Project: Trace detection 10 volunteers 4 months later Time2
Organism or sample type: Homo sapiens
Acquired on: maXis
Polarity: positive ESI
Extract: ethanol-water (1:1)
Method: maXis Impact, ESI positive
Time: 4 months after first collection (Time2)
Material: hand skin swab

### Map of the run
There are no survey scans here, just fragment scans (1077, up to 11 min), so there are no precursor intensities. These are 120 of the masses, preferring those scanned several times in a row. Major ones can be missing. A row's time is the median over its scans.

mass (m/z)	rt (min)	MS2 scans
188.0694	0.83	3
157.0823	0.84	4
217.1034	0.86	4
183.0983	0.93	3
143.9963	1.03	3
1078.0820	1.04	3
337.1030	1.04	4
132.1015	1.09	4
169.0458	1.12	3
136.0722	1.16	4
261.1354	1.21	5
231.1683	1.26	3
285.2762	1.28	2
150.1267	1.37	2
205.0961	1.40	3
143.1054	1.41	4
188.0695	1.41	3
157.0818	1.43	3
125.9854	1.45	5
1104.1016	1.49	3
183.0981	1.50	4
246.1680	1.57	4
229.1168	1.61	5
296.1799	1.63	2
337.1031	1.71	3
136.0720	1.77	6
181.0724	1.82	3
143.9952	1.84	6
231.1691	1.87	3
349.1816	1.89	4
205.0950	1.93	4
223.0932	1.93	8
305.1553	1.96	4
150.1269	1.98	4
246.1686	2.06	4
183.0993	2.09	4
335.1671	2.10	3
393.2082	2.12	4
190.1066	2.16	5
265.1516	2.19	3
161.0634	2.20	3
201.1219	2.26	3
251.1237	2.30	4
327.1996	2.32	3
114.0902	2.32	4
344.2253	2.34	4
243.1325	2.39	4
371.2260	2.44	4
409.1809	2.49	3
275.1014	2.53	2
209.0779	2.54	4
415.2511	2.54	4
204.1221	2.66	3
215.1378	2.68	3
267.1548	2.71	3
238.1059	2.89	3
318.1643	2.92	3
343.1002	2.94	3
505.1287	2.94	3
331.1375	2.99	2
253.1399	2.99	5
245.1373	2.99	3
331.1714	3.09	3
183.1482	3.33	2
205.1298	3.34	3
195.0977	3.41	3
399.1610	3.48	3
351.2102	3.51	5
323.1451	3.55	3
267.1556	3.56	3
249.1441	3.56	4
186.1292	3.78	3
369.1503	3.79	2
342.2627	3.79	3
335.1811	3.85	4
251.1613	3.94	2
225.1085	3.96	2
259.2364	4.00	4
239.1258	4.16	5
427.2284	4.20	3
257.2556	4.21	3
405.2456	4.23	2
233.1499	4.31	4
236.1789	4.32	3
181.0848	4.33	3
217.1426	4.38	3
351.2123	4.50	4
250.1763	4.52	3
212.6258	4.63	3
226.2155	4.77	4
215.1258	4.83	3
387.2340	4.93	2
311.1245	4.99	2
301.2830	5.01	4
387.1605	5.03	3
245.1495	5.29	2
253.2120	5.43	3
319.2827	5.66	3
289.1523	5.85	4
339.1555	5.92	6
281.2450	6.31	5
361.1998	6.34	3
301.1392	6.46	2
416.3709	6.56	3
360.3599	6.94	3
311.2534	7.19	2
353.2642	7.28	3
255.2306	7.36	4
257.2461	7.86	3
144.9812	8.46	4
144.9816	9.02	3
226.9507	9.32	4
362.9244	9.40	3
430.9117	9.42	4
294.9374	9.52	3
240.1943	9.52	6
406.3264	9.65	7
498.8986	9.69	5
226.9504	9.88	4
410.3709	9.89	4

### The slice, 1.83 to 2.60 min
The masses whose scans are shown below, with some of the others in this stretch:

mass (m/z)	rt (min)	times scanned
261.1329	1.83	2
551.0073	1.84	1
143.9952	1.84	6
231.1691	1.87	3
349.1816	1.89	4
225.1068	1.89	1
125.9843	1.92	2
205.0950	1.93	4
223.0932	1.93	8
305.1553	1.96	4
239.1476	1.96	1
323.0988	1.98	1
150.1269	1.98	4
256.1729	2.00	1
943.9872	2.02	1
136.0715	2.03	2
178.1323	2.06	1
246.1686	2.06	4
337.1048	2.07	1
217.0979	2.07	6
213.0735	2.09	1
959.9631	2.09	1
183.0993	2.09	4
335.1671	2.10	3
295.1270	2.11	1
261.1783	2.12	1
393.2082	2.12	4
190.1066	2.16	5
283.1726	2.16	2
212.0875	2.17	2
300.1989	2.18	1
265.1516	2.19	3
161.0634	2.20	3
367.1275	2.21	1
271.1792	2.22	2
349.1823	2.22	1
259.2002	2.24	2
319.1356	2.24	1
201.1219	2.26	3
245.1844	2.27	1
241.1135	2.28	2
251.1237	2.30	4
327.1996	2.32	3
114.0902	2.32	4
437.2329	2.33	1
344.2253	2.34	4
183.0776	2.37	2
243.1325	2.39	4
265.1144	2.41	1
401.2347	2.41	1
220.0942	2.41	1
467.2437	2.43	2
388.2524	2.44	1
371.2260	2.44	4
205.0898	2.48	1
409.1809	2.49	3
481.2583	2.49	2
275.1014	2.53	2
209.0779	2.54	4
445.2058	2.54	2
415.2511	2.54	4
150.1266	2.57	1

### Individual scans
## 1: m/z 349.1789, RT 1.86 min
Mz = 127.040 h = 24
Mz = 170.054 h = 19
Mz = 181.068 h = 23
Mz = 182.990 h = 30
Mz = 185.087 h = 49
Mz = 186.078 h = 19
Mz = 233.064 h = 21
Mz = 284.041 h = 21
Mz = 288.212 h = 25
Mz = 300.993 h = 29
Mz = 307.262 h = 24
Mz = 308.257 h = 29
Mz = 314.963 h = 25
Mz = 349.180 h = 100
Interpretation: Best ion formula, uncertain: C14H30NaO8+. This ion alone may not settle the call. Some main peaks are unassigned, so the spectrum may be mixed.

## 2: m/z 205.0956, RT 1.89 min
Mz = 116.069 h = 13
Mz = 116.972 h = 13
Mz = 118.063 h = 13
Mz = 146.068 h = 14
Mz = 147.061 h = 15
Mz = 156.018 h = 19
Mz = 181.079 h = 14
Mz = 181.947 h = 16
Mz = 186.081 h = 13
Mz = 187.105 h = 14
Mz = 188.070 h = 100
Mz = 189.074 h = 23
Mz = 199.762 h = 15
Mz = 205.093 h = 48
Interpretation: Best ion formula, uncertain: C11H13N2O2+. Some main peaks are unassigned, so the spectrum may be mixed.

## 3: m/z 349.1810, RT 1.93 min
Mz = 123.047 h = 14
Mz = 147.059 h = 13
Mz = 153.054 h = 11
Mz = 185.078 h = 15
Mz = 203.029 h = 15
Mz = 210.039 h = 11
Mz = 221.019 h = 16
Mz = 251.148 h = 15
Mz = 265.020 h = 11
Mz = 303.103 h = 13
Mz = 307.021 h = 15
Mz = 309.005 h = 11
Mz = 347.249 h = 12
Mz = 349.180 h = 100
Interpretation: Best ion formula, uncertain: C14H30NaO8+. This ion alone may not settle the call.

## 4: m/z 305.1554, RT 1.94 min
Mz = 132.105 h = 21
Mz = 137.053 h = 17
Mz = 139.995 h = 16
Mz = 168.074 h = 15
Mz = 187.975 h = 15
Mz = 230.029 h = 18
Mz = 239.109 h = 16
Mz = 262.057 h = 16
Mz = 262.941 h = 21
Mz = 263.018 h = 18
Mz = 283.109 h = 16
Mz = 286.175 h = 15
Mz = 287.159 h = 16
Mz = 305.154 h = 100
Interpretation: Best ion formula, uncertain: C12H26NaO7+. This ion alone may not settle the call. Some main peaks are unassigned, so the spectrum may be mixed.

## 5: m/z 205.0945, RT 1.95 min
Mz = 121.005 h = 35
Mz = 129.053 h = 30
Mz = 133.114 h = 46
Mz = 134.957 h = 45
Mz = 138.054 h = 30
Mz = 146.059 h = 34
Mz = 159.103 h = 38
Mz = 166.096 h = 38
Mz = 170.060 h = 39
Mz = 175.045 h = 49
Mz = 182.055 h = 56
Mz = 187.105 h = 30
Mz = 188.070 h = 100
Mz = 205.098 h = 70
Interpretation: Best ion formula, uncertain: C11H13N2O2+. This scan alone may not settle the call. Some main peaks are unassigned, so the spectrum may be mixed.

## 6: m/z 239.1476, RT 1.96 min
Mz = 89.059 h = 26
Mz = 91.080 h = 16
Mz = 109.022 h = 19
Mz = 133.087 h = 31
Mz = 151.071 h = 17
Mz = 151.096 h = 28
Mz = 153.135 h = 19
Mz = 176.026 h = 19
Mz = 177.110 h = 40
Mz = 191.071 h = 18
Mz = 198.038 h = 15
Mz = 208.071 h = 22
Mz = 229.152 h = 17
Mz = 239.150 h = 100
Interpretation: Best ion formula, uncertain: C10H23O6+. This scan alone may not settle the call. Some main peaks are unassigned, so the spectrum may be mixed.

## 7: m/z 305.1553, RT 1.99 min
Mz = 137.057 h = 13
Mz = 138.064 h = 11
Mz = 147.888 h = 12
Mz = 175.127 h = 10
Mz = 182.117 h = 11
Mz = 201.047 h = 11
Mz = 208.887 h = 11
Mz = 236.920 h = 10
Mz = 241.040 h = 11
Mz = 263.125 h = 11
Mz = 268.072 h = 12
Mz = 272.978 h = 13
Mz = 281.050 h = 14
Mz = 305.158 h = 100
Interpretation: Best ion formula, uncertain: C12H26NaO7+. This ion alone may not settle the call.

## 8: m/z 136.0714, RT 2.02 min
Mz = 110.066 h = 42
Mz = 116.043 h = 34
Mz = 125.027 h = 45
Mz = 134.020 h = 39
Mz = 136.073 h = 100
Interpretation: Best ion formula, uncertain: C6H11NNaO+. This ion alone may not settle the call.

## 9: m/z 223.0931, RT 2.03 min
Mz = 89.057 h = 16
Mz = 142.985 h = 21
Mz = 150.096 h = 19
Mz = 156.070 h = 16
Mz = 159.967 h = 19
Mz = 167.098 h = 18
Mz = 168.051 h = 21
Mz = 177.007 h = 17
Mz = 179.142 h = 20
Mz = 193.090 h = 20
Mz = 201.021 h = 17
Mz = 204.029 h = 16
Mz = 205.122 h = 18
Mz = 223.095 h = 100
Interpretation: Best ion formula, uncertain: C10H16NaO4+. This ion alone may not settle the call. Some main peaks are unassigned, so the spectrum may be mixed.

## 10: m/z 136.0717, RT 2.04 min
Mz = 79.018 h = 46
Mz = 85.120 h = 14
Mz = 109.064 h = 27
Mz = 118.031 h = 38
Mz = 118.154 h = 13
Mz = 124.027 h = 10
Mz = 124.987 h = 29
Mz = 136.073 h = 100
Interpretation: Best ion formula, uncertain: C6H11NNaO+. This ion alone may not settle the call.

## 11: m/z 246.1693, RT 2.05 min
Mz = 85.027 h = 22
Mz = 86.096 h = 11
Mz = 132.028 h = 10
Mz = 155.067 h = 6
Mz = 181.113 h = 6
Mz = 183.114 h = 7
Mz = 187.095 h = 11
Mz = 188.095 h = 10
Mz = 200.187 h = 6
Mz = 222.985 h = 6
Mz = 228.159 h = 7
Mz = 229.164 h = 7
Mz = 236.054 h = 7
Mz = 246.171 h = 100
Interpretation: Best ion formula, uncertain: C12H24NO4+.

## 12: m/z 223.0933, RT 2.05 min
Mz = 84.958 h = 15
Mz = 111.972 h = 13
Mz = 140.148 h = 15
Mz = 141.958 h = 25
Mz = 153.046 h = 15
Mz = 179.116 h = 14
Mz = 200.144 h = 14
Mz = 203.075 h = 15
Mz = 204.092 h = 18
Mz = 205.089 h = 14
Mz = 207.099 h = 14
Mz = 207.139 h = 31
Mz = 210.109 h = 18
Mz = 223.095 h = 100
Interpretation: Best ion formula, uncertain: C10H16NaO4+. This ion alone may not settle the call. Some main peaks are unassigned, so the spectrum may be mixed.

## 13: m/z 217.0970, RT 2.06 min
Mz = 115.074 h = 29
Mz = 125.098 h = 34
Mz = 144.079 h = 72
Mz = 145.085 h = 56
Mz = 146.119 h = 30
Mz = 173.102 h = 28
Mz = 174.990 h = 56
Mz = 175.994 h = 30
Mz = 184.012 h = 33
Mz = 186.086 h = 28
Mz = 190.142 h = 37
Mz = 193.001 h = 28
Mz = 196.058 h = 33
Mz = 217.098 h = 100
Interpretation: Best ion formula, uncertain: C12H13N2O2+. This scan alone may not settle the call. Some main peaks are unassigned, so the spectrum may be mixed.

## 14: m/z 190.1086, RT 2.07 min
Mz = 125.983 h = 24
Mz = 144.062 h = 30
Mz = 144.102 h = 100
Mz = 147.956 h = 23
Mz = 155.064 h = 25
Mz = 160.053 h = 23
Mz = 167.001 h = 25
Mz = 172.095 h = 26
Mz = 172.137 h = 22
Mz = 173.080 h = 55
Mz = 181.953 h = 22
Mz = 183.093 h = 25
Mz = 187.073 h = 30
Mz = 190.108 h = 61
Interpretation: Best ion formula, uncertain: C8H16NO4+. Some main peaks are unassigned, so the spectrum may be mixed.

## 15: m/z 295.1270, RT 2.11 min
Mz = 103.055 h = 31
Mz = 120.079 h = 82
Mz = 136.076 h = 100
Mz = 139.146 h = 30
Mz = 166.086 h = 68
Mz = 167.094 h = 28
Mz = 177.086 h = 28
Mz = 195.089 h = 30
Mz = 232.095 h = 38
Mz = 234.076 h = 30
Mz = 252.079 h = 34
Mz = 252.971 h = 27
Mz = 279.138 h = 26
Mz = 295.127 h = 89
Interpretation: Tentatively Glutamylphenylalanine, NC(CCC(=O)NC(Cc1ccccc1)C(=O)O)C(=O)O (C14H18N2O5, [M+H]+). This scan alone may not settle the call.
Fragment ions: m/z 295.127 C14H19N2O5+ precursor; m/z 234.076 C12H12NO4+ (loss of C2H7NO); m/z 232.095 C13H14NO3+ (loss of CH5NO2); m/z 177.086 C6H13N2O4+; m/z 166.086 C9H12NO2+; m/z 136.076 C8H10NO+; m/z 120.079 C8H10N+; m/z 103.055 C8H7+
Structure candidates for C14H18N2O5 [M+H]+, most likely first: Glutamylphenylalanine, NC(CCC(=O)NC(Cc1ccccc1)C(=O)O)C(=O)O 0.51; other 0.49

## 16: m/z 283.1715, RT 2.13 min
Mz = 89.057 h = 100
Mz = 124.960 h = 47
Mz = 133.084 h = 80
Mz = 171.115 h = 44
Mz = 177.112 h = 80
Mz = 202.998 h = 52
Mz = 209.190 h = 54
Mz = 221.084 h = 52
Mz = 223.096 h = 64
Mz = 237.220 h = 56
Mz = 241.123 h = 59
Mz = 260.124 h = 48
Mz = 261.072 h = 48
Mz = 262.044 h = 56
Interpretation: The ion is C12H27O7+. This scan alone may not settle the call. Some main peaks are unassigned, so the spectrum may be mixed.

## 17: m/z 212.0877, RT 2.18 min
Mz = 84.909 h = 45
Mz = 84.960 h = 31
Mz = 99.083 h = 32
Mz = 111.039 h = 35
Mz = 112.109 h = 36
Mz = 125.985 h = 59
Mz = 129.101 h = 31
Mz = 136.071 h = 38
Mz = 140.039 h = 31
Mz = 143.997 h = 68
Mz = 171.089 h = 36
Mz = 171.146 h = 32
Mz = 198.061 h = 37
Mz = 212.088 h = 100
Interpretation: Best ion formula, uncertain: C8H15NNaO4+. This ion alone may not settle the call. Some main peaks are unassigned, so the spectrum may be mixed.

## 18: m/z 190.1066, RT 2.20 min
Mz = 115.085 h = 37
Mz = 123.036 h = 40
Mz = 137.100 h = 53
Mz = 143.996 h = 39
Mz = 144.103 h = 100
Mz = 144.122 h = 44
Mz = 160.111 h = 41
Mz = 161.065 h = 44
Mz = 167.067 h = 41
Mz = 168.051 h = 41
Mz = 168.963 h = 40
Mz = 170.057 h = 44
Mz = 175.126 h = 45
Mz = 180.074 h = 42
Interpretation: Best ion formula, uncertain: C8H16NO4+. Some main peaks are unassigned, so the spectrum may be mixed.

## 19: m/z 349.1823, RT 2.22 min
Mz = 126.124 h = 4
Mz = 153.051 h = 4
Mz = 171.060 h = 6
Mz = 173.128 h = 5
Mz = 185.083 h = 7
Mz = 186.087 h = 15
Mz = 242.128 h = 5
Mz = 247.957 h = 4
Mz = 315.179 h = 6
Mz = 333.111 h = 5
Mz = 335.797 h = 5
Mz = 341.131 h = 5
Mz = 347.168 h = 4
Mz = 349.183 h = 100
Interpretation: Best ion formula, uncertain: C14H30NaO8+. This ion alone may not settle the call.

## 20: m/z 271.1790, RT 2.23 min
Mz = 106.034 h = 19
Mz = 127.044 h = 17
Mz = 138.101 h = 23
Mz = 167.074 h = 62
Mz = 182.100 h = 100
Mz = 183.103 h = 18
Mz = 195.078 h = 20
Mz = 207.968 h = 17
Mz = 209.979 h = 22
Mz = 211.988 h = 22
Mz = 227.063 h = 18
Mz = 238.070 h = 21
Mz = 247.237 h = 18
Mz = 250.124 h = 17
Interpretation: Best ion formula, uncertain: C17H23N2O+. Some main peaks are unassigned, so the spectrum may be mixed.

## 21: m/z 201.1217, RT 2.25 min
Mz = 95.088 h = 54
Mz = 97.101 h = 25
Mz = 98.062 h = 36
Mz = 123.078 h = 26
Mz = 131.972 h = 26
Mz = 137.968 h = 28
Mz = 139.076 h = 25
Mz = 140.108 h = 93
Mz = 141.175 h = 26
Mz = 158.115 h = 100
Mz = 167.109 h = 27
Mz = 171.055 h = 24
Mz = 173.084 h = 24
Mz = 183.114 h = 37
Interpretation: The ion is C9H17N2O3+. This scan alone may not settle the call. Some main peaks are unassigned, so the spectrum may be mixed.

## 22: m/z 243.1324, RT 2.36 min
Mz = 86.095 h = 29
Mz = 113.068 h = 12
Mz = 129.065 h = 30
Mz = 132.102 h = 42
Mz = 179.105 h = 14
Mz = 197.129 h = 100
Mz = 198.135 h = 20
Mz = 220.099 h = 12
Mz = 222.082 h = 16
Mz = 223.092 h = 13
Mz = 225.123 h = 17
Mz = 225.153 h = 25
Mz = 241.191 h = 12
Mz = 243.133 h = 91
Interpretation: C11H19N2O4+; most likely C11H18N2O4 as [M+H]+. No structure assigned. Class: Carboxylic acids and derivatives.
Fragment ions: m/z 243.133 C11H19N2O4+ precursor; m/z 225.123 C11H17N2O3+ (loss of H2O); m/z 197.129 C10H17N2O2+ (loss of CH2O2); m/z 132.102 C6H14NO2+; m/z 129.065 C5H9N2O2+; m/z 86.095 C5H12N+
Structure candidates for C11H18N2O4 [M+H]+, most likely first: Pyroglutamylleucine, CC(C)CC(NC(=O)C1CCC(=O)N1)C(=O)O 0.38; PyroglutamylIsoleucine, CCC(C)C(NC(=O)C1CCC(=O)N1)C(=O)O 0.16; 2-[(5-oxopyrrolidine-2-carbonyl)amino]hexanoic acid, CCCCC(NC(=O)C1CCC(=O)N1)C(=O)O 0.04; other 0.42

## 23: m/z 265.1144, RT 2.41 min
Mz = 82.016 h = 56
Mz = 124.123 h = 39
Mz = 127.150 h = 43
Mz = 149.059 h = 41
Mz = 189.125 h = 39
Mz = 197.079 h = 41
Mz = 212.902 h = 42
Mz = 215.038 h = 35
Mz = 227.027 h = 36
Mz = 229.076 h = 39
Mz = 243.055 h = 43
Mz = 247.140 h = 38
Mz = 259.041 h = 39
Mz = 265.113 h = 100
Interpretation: Comes out with scan 22, and together they fit one molecule, C11H18N2O4, as [M+H]+ there and [M+Na]+ here. The ion is then C11H18N2NaO4+.

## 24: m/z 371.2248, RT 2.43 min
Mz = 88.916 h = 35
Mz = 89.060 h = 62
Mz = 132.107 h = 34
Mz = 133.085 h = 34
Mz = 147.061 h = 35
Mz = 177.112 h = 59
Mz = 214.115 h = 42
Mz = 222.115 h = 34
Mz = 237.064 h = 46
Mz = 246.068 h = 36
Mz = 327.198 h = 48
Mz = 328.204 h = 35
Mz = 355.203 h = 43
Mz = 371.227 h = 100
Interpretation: Best ion formula, uncertain: C16H35O9+. This scan alone may not settle the call. Some main peaks are unassigned, so the spectrum may be mixed.

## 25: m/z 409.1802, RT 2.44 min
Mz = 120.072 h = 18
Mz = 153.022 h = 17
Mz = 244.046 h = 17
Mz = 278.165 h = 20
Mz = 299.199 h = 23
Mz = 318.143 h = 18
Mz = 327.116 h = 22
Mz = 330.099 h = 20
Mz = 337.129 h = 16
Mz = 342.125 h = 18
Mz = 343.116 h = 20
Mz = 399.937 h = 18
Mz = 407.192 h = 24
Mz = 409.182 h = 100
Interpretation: Best ion formula, uncertain: C16H34KO9+. This ion alone may not settle the call. Some main peaks are unassigned, so the spectrum may be mixed.

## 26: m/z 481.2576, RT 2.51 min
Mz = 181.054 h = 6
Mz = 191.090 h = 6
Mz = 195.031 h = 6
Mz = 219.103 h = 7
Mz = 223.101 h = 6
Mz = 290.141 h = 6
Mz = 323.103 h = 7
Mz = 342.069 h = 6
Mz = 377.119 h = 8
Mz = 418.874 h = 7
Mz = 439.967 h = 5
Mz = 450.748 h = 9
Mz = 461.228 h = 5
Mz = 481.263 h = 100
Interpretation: Best ion formula, uncertain: C20H42NaO11+. This ion alone may not settle the call.

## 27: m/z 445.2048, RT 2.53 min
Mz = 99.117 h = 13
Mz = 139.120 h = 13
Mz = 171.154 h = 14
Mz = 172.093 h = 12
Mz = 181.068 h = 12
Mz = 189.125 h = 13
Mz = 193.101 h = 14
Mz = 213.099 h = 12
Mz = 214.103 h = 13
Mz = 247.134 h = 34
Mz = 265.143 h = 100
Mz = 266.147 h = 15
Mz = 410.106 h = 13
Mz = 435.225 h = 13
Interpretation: The ion is C21H33O10+. This scan alone may not settle the call. Some main peaks are unassigned, so the spectrum may be mixed.

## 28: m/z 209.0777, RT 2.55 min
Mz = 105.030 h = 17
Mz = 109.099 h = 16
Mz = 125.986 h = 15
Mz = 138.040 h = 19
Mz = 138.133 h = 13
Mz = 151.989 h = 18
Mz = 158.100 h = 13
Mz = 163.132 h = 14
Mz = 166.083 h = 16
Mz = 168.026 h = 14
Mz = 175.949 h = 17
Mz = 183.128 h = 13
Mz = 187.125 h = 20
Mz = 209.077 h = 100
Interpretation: Best ion formula, uncertain: C9H14NaO4+. This ion alone may not settle the call. Some main peaks are unassigned, so the spectrum may be mixed.

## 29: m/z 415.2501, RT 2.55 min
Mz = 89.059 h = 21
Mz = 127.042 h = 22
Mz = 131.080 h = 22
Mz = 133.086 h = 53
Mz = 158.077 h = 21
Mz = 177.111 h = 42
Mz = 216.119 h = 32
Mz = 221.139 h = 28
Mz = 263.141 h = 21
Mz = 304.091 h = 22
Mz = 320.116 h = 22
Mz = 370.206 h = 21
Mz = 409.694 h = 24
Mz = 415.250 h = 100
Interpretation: Best ion formula, uncertain: C18H39O10+. This scan alone may not settle the call. Some main peaks are unassigned, so the spectrum may be mixed.

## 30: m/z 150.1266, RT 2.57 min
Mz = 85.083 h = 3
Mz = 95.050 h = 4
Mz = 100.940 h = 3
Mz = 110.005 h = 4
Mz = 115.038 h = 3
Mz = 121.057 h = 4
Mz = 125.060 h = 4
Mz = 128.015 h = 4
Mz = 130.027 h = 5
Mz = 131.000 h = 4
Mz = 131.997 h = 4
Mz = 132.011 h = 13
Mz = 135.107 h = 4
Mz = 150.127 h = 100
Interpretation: Best ion formula, uncertain: C10H16N+. This scan alone may not settle the call.

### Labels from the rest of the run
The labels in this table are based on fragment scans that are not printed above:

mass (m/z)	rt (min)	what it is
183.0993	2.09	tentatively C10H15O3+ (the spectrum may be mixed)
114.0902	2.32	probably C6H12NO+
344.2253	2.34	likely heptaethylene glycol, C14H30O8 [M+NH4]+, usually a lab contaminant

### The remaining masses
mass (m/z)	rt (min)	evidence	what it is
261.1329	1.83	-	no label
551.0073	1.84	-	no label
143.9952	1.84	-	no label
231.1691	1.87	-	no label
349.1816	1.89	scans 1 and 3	tentatively C14H30NaO8+ (the spectrum may be mixed), in a PEG-type series, so probably a contaminant
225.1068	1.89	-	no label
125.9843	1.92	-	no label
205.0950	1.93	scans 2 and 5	tentatively C11H13N2O2+ (the spectrum may be mixed)
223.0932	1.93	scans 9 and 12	tentatively C10H16NaO4+ (the spectrum may be mixed)
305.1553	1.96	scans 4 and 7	tentatively C12H26NaO7+ (the spectrum may be mixed), in a PEG-type series, so probably a contaminant
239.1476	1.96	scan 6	tentatively C10H23O6+ (the spectrum may be mixed), in a PEG-type series, so probably a contaminant
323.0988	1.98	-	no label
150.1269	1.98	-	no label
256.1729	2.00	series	likely a PEG-type polymer or detergent, in a series 44.026 Da apart in neutral mass
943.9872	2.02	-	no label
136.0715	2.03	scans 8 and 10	tentatively C6H11NNaO+
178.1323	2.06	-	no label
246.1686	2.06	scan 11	tentatively C12H24NO4+
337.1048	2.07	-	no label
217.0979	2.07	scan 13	tentatively C12H13N2O2+ (the spectrum may be mixed)
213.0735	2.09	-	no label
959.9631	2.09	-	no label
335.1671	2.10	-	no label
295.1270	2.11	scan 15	tentatively Glutamylphenylalanine, C14H18N2O5 [M+H]+
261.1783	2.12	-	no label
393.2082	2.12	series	likely a PEG-type polymer or detergent, in a series 44.026 Da apart in neutral mass
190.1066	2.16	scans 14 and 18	tentatively C8H16NO4+ (the spectrum may be mixed)
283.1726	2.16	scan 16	probably C12H27O7+ (the spectrum may be mixed), in a PEG-type series, so probably a contaminant
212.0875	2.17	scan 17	tentatively C8H15NNaO4+ (the spectrum may be mixed)
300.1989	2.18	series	likely a PEG-type polymer or detergent, in a series 44.026 Da apart in neutral mass
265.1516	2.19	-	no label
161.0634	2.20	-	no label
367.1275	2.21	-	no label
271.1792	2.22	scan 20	tentatively C17H23N2O+ (the spectrum may be mixed)
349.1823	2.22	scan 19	tentatively C14H30NaO8+, in a PEG-type series, so probably a contaminant
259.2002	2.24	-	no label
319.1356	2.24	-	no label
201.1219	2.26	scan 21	probably C9H17N2O3+ (the spectrum may be mixed)
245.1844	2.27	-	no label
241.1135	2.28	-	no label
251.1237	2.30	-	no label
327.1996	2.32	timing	probably [M+H]+ of the molecule that gives 344.2253 (likely heptaethylene glycol), usually a lab contaminant
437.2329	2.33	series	likely a PEG-type polymer or detergent, in a series 44.026 Da apart in neutral mass
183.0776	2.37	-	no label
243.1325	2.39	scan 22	probably C11H18N2O4 [M+H]+
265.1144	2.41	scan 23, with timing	probably [M+Na]+ of the molecule that gives 243.1325 (C11H18N2O4)
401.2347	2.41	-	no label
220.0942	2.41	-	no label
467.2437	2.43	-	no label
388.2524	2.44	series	likely a PEG-type polymer or detergent, in a series 44.026 Da apart in neutral mass
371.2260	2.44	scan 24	tentatively C16H35O9+ (the spectrum may be mixed), in a PEG-type series, so probably a contaminant
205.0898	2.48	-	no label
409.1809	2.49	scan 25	tentatively C16H34KO9+ (the spectrum may be mixed)
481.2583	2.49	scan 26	tentatively C20H42NaO11+, in a PEG-type series, so probably a contaminant
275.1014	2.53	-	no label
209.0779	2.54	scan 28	tentatively C9H14NaO4+ (the spectrum may be mixed)
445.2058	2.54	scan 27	probably C21H33O10+ (the spectrum may be mixed)
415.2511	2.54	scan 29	tentatively C18H39O10+ (the spectrum may be mixed), in a PEG-type series, so probably a contaminant
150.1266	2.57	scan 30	tentatively C10H16N+

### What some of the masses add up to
- At 2.34 min, 2 masses probably come from one molecule, likely heptaethylene glycol (C14H30O8), usually a lab contaminant: 344.2253 [M+NH4]+ and 327.1996 [M+H]+.
- At 2.39 min, 2 masses probably come from one molecule, C11H18N2O4: 243.1325 [M+H]+ and 265.1144 [M+Na]+.